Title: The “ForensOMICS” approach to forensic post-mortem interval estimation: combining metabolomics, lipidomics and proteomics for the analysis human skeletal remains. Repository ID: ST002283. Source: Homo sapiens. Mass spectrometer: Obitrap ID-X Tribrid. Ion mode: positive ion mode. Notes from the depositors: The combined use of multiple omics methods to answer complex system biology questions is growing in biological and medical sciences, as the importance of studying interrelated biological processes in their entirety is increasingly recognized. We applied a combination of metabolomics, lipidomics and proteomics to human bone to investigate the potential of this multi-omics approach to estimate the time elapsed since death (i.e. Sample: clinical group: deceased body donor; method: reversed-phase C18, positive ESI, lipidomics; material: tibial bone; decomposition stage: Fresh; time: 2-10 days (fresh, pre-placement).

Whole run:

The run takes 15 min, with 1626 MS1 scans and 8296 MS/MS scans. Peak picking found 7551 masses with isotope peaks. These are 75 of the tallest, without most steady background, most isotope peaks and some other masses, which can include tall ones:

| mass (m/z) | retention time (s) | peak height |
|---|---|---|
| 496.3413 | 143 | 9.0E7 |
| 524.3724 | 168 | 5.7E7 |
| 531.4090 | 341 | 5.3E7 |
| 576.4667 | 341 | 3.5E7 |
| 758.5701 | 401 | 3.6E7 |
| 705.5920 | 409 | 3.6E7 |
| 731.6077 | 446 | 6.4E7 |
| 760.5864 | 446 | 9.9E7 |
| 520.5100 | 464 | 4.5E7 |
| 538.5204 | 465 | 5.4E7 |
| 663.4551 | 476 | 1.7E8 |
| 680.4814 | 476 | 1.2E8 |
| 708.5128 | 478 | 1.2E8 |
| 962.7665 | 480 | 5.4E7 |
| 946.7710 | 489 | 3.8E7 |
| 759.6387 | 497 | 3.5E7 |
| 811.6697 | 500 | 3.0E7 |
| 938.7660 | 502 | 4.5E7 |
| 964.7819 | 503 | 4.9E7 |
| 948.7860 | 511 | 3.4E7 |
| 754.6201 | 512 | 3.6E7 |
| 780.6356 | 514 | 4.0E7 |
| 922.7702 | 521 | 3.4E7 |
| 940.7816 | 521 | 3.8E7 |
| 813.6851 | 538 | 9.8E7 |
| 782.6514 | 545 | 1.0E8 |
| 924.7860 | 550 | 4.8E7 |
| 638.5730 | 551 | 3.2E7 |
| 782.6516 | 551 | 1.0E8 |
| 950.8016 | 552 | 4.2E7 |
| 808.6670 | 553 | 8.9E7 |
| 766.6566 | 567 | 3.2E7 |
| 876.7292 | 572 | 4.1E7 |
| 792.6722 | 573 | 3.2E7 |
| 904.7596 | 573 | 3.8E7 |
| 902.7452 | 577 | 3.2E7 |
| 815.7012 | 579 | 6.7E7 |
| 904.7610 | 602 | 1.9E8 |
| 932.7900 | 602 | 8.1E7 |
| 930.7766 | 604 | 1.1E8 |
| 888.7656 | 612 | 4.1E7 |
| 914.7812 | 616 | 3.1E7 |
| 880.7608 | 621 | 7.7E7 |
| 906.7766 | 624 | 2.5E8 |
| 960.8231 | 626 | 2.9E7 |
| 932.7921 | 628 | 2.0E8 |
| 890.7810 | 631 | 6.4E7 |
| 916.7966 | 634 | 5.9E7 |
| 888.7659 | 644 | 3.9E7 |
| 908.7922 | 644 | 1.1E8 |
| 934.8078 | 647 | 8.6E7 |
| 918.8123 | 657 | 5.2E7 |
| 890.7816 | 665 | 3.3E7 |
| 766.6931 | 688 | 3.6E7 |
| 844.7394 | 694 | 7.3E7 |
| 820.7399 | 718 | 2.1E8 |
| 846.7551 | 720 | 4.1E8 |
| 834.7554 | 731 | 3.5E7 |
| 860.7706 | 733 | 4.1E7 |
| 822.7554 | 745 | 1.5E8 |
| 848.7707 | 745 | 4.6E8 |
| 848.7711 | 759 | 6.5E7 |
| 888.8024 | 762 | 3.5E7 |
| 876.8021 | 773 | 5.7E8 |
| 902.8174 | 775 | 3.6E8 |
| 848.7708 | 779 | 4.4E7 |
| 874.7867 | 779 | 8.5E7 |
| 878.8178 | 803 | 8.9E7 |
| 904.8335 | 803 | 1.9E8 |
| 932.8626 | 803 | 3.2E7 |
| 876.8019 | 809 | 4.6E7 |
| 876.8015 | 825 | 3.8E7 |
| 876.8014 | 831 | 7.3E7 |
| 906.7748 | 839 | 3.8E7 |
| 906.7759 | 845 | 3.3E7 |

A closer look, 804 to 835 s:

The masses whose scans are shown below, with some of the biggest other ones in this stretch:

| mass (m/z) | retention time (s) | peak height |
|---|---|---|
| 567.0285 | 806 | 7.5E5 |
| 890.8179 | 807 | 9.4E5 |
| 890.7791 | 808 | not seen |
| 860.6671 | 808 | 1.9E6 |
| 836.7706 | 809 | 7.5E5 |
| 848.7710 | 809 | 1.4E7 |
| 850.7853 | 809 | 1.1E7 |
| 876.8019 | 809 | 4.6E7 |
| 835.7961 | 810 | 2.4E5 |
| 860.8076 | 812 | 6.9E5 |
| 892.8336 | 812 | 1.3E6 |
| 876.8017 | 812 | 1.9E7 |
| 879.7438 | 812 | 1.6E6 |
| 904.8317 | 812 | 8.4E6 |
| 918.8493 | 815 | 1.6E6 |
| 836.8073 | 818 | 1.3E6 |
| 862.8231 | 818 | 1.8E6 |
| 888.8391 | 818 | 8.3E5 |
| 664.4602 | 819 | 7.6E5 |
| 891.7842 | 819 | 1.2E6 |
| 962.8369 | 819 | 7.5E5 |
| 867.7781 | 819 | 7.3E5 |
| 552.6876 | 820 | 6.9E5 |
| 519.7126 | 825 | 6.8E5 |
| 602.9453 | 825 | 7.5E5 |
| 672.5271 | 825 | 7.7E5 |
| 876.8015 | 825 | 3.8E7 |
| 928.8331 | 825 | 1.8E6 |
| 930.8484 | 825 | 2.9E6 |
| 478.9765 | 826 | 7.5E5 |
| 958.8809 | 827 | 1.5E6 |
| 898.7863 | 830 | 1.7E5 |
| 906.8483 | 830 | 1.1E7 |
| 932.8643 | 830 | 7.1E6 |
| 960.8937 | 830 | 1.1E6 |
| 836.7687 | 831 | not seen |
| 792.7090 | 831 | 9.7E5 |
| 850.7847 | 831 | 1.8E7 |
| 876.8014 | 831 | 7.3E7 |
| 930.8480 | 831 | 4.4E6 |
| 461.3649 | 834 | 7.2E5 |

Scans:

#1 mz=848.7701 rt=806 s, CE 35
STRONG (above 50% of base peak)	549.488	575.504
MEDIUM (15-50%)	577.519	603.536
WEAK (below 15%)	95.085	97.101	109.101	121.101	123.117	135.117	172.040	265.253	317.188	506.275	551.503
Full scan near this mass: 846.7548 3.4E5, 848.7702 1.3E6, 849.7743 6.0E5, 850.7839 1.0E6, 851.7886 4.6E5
triacylglycerol; TG 50:2; C53H98O6; [M+NH4]+.
Peak formulas, by exact mass:
m/z 95.085 C7H11+
m/z 109.101 C8H13+
m/z 265.253 C18H33O+
m/z 549.488 C35H65O4+
m/z 551.503 C35H67O4+
m/z 575.504 C37H67O4+
m/z 577.519 C37H69O4+
m/z 603.536 C39H71O4+

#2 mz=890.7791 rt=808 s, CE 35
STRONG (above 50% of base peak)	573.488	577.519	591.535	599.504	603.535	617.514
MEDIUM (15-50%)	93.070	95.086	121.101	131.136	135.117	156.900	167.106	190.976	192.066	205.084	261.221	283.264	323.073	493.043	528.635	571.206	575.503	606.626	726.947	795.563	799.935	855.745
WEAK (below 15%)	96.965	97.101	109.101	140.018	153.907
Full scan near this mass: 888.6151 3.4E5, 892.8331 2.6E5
C55H104NO7+; most likely C55H100O7 as [M+NH4]+. No structure assigned. (p = 0.87). Class: Glycerolipids. This scan alone may not settle the call.
Peak formulas, by exact mass:
m/z 93.070 C7H9+
m/z 95.086 C7H11+
m/z 97.101 C7H13+
m/z 109.101 C8H13+
m/z 167.106 C10H15O2+
m/z 192.066 C10H10NO3+
m/z 261.221 C18H29O+
m/z 283.264 C18H35O2+
m/z 573.488 C37H65O4+
m/z 575.503 C37H67O4+
m/z 577.519 C37H69O4+
m/z 591.535 C38H71O4+
m/z 603.535 C39H71O4+
m/z 617.514 C39H69O5+
m/z 855.745 C55H99O6+ (H2O + NH3 lost)

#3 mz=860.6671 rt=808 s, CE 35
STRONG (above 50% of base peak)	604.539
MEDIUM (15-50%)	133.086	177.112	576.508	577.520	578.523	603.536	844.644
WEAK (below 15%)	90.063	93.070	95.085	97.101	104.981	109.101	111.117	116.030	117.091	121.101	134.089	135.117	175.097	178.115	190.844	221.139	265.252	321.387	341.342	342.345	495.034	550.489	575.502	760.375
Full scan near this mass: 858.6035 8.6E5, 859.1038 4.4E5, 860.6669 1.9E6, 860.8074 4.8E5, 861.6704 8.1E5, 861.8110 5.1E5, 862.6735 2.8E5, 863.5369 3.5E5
Tentative composition C44H94NO14+. This scan alone may not settle the call.

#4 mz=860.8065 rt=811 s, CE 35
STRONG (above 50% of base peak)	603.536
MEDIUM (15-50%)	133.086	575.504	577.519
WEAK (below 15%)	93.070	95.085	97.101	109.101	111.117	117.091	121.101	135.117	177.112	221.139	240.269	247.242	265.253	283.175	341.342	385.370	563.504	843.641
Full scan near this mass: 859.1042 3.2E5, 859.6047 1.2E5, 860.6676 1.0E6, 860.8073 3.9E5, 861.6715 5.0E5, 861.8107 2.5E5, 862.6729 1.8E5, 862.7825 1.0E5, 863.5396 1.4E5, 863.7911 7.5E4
C55H106NO5+; most likely C55H102O5 as [M+NH4]+. No structure assigned. (p = 0.95). Class: Glycerolipids.
Peak formulas, by exact mass:
m/z 95.085 C7H11+
m/z 97.101 C7H13+
m/z 109.101 C8H13+
m/z 117.091 C6H13O2+
m/z 341.342 C22H45O2+
m/z 575.504 C37H67O4+
m/z 577.519 C37H69O4+
m/z 603.536 C39H71O4+

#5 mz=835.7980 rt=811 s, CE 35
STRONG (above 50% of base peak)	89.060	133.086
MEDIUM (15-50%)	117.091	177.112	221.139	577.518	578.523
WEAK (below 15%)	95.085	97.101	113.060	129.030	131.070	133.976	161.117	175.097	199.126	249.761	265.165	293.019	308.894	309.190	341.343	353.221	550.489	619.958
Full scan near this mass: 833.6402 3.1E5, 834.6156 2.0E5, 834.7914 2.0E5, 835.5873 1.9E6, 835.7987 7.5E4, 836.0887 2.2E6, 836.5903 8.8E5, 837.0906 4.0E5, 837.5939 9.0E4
Tentative composition C53H104NO5+. The spectrum may be mixed.

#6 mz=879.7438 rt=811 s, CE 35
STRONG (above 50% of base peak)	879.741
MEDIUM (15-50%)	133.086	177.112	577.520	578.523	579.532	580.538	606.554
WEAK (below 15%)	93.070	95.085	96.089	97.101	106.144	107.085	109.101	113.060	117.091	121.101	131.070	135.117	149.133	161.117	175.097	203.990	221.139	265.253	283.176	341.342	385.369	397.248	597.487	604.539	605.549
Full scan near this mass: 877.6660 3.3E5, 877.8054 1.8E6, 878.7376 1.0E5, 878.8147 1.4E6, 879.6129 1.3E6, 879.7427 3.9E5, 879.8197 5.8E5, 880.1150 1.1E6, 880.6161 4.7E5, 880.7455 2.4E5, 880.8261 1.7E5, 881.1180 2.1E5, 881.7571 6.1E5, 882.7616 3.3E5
Tentative composition C55H100NaO6+.
Peak formulas, by exact mass:
m/z 93.070 C7H9+
m/z 95.085 C7H11+
m/z 97.101 C7H13+
m/z 107.085 C8H11+
m/z 109.101 C8H13+
m/z 113.060 C6H9O2+
m/z 117.091 C6H13O2+
m/z 131.070 C6H11O3+
m/z 149.133 C11H17+
m/z 161.117 C8H17O3+
m/z 175.097 C8H15O4+
m/z 265.253 C18H33O+
m/z 341.342 C22H45O2+
m/z 385.369 C24H49O3+
m/z 577.520 C37H69O4+
m/z 579.532 C35H72NaO4+
m/z 879.741 precursor

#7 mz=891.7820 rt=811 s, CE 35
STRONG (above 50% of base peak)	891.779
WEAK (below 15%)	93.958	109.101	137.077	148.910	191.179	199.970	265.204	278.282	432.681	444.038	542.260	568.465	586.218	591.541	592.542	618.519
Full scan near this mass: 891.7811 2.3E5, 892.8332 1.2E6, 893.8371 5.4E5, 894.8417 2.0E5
Tentative composition C55H104NO7+. The selected precursor is its M+1 isotope peak.

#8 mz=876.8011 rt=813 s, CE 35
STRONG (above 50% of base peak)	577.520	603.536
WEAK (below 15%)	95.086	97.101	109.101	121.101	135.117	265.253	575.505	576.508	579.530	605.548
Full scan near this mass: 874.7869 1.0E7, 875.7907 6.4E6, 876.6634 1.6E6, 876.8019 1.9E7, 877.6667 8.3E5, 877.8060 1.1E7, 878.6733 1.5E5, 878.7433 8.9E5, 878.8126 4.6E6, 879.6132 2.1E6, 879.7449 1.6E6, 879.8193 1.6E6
[M+NH4]+ of TG 52:2, C55H102O6 (rule-based lipid annotation).
Peak formulas, by exact mass:
m/z 95.086 C7H11+
m/z 265.253 C18H33O+
m/z 575.505 C37H67O4+
m/z 577.520 C37H69O4+
m/z 603.536 C39H71O4+

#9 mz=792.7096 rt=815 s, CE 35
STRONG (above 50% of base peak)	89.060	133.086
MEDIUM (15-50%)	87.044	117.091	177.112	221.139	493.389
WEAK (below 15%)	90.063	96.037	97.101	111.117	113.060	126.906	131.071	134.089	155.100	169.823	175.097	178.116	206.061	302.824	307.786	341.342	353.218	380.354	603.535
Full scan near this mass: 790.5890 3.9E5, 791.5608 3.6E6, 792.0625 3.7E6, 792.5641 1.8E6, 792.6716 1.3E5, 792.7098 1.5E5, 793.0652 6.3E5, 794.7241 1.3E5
Tentative composition C49H94NO6+.
Peak formulas, by exact mass:
m/z 87.044 C4H7O2+
m/z 97.101 C7H13+
m/z 113.060 C6H9O2+
m/z 117.091 C6H13O2+
m/z 131.071 C6H11O3+
m/z 175.097 C8H15O4+
m/z 341.342 C22H45O2+
m/z 380.354 C24H46NO2+
m/z 493.389 C30H53O5+
m/z 603.535 C39H71O4+

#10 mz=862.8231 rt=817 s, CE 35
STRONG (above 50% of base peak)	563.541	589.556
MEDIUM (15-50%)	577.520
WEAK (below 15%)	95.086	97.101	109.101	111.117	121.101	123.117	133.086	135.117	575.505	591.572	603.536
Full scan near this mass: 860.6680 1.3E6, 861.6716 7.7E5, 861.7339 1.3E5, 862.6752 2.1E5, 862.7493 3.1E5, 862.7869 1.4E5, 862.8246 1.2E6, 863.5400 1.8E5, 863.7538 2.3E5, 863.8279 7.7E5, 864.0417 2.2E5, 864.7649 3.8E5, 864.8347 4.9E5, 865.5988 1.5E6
Tentative composition C55H108NO5+.
Peak formulas, by exact mass:
m/z 95.086 C7H11+
m/z 97.101 C7H13+
m/z 111.117 C8H15+
m/z 563.541 C37H71O3+
m/z 577.520 C37H69O4+
m/z 589.556 C39H73O3+
m/z 591.572 C39H75O3+

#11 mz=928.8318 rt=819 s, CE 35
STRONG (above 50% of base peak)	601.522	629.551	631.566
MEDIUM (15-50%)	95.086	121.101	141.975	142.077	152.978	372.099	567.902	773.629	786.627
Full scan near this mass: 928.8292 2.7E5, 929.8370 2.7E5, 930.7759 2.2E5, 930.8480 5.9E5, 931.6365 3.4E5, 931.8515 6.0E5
Lipid: TG 56:4 (C59H106O6, [M+NH4]+).
Peak formulas, by exact mass:
m/z 95.086 C7H11+
m/z 601.522 C39H69O4+
m/z 629.551 C41H73O4+
m/z 631.566 C41H75O4+

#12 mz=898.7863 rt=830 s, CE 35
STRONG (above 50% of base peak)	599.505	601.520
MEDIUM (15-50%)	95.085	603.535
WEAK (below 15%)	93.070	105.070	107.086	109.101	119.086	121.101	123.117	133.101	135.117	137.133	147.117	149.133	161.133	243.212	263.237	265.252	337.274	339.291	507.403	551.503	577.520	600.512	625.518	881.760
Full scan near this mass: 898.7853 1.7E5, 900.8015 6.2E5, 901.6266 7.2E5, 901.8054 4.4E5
C57H104NO6+; most likely C57H100O6 as [M+NH4]+. No structure assigned. (p = 0.98). Class: Glycerolipids.
Peak formulas, by exact mass:
m/z 93.070 C7H9+
m/z 95.085 C7H11+
m/z 107.086 C8H11+
m/z 109.101 C8H13+
m/z 263.237 C18H31O+
m/z 577.520 C37H69O4+
m/z 599.505 C39H67O4+
m/z 601.520 C39H69O4+
m/z 603.535 C39H71O4+
m/z 881.760 C57H101O6+ (NH3 lost)

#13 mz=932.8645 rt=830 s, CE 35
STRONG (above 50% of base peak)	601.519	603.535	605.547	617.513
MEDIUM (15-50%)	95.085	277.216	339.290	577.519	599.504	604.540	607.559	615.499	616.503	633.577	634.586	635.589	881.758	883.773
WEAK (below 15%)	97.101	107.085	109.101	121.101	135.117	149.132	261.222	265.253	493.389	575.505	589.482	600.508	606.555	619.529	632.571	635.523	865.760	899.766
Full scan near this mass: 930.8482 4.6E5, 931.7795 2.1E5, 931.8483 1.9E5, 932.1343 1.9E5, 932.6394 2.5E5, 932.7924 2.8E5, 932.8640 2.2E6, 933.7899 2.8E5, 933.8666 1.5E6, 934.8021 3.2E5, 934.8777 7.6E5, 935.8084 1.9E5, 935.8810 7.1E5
Lipid: TG 56:2 (C59H110O6, [M+NH4]+).
Peak formulas, by exact mass:
m/z 95.085 C7H11+
m/z 97.101 C7H13+
m/z 107.085 C8H11+
m/z 109.101 C8H13+
m/z 149.132 C11H17+
m/z 261.222 C18H29O+
m/z 265.253 C18H33O+
m/z 277.216 C18H29O2+
m/z 339.290 C21H39O3+
m/z 493.389 C30H53O5+
m/z 575.505 C37H67O4+
m/z 577.519 C37H69O4+
m/z 603.535 C39H71O4+
m/z 619.529 C39H71O5+
m/z 635.523 C39H71O6+

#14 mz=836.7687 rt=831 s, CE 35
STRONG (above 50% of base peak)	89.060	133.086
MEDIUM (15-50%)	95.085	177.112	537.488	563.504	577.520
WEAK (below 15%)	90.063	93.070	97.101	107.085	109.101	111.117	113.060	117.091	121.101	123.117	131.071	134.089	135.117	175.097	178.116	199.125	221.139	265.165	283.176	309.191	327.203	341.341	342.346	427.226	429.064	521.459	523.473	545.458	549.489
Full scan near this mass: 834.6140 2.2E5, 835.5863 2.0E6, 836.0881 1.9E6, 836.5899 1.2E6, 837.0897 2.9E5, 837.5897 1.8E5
Lipid: TG 49:1 (C52H98O6, [M+NH4]+).
Peak formulas, by exact mass:
m/z 93.070 C7H9+
m/z 95.085 C7H11+
m/z 97.101 C7H13+
m/z 107.085 C8H11+
m/z 109.101 C8H13+
m/z 111.117 C8H15+
m/z 113.060 C6H9O2+
m/z 117.091 C6H13O2+
m/z 123.117 C9H15+
m/z 131.071 C6H11O3+
m/z 265.165 C12H25O6+
m/z 341.341 C22H45O2+
m/z 523.473 C33H63O4+
m/z 537.488 C34H65O4+
m/z 549.489 C35H65O4+
m/z 563.504 C36H67O4+
m/z 577.520 C37H69O4+

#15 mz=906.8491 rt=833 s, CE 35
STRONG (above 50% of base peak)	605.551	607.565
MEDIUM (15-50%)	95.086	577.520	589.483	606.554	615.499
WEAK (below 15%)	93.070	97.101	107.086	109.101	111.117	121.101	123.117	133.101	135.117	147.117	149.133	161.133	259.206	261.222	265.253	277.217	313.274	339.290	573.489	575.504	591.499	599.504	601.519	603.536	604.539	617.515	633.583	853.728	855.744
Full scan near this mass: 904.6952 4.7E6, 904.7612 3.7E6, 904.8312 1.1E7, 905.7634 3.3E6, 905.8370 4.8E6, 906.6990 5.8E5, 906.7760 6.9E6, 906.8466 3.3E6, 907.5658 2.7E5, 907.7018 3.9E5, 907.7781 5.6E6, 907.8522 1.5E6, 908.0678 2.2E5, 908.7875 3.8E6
C57H112NO6+; most likely C57H108O6 as [M+NH4]+. No structure assigned. (p = 0.99). Class: Glycerolipids.
Peak formulas, by exact mass:
m/z 93.070 C7H9+
m/z 95.086 C7H11+
m/z 97.101 C7H13+
m/z 107.086 C8H11+
m/z 109.101 C8H13+
m/z 123.117 C9H15+
m/z 149.133 C11H17+
m/z 261.222 C18H29O+
m/z 265.253 C18H33O+
m/z 277.217 C18H29O2+
m/z 313.274 C19H37O3+
m/z 339.290 C21H39O3+
m/z 577.520 C37H69O4+
m/z 605.551 C39H73O4+
m/z 607.565 C39H75O4+
m/z 633.583 C41H77O4+

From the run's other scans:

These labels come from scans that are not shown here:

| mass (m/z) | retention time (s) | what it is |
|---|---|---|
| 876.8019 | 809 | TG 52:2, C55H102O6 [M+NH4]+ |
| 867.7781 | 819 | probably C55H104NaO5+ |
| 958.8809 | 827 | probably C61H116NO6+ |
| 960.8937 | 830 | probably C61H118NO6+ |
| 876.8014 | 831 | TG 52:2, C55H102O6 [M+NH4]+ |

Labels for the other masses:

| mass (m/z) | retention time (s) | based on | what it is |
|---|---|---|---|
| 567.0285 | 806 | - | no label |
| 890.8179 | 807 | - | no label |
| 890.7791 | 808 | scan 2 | probably C55H100O7 [M+NH4]+ (not in the survey scan, so doubtful) |
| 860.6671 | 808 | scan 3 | tentatively C44H94NO14+ |
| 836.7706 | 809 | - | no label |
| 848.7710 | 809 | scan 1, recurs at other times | TG 50:2, C53H98O6 [M+NH4]+ (perhaps background, or a peak's tail) |
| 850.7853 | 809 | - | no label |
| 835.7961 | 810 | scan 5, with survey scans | probably an isotope peak of 834.7925 |
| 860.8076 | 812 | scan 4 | probably C55H102O5 [M+NH4]+ |
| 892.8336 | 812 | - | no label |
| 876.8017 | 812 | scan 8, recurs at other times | TG 52:2, C55H102O6 [M+NH4]+ (perhaps background, or a peak's tail) |
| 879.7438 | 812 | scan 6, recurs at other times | tentatively C55H100NaO6+ (perhaps background, or a peak's tail) |
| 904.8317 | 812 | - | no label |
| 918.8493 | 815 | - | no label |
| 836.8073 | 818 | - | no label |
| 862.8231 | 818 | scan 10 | tentatively C55H108NO5+ |
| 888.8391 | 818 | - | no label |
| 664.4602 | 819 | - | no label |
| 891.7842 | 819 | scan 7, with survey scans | probably an isotope peak of 890.7805 |
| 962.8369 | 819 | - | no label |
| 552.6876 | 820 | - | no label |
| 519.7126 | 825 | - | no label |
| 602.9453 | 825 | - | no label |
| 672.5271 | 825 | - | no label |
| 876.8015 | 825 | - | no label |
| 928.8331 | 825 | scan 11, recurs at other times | TG 56:4, C59H106O6 [M+NH4]+ (perhaps background, or a peak's tail) |
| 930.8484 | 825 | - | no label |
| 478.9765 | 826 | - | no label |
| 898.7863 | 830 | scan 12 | probably C57H100O6 [M+NH4]+ |
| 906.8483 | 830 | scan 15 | probably C57H108O6 [M+NH4]+ |
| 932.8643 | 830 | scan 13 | TG 56:2, C59H110O6 [M+NH4]+ |
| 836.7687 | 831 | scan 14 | TG 49:1, C52H98O6 [M+NH4]+ (not in the survey scan, so doubtful) |
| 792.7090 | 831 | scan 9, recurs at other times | tentatively C49H94NO6+ (perhaps background, or a peak's tail) |
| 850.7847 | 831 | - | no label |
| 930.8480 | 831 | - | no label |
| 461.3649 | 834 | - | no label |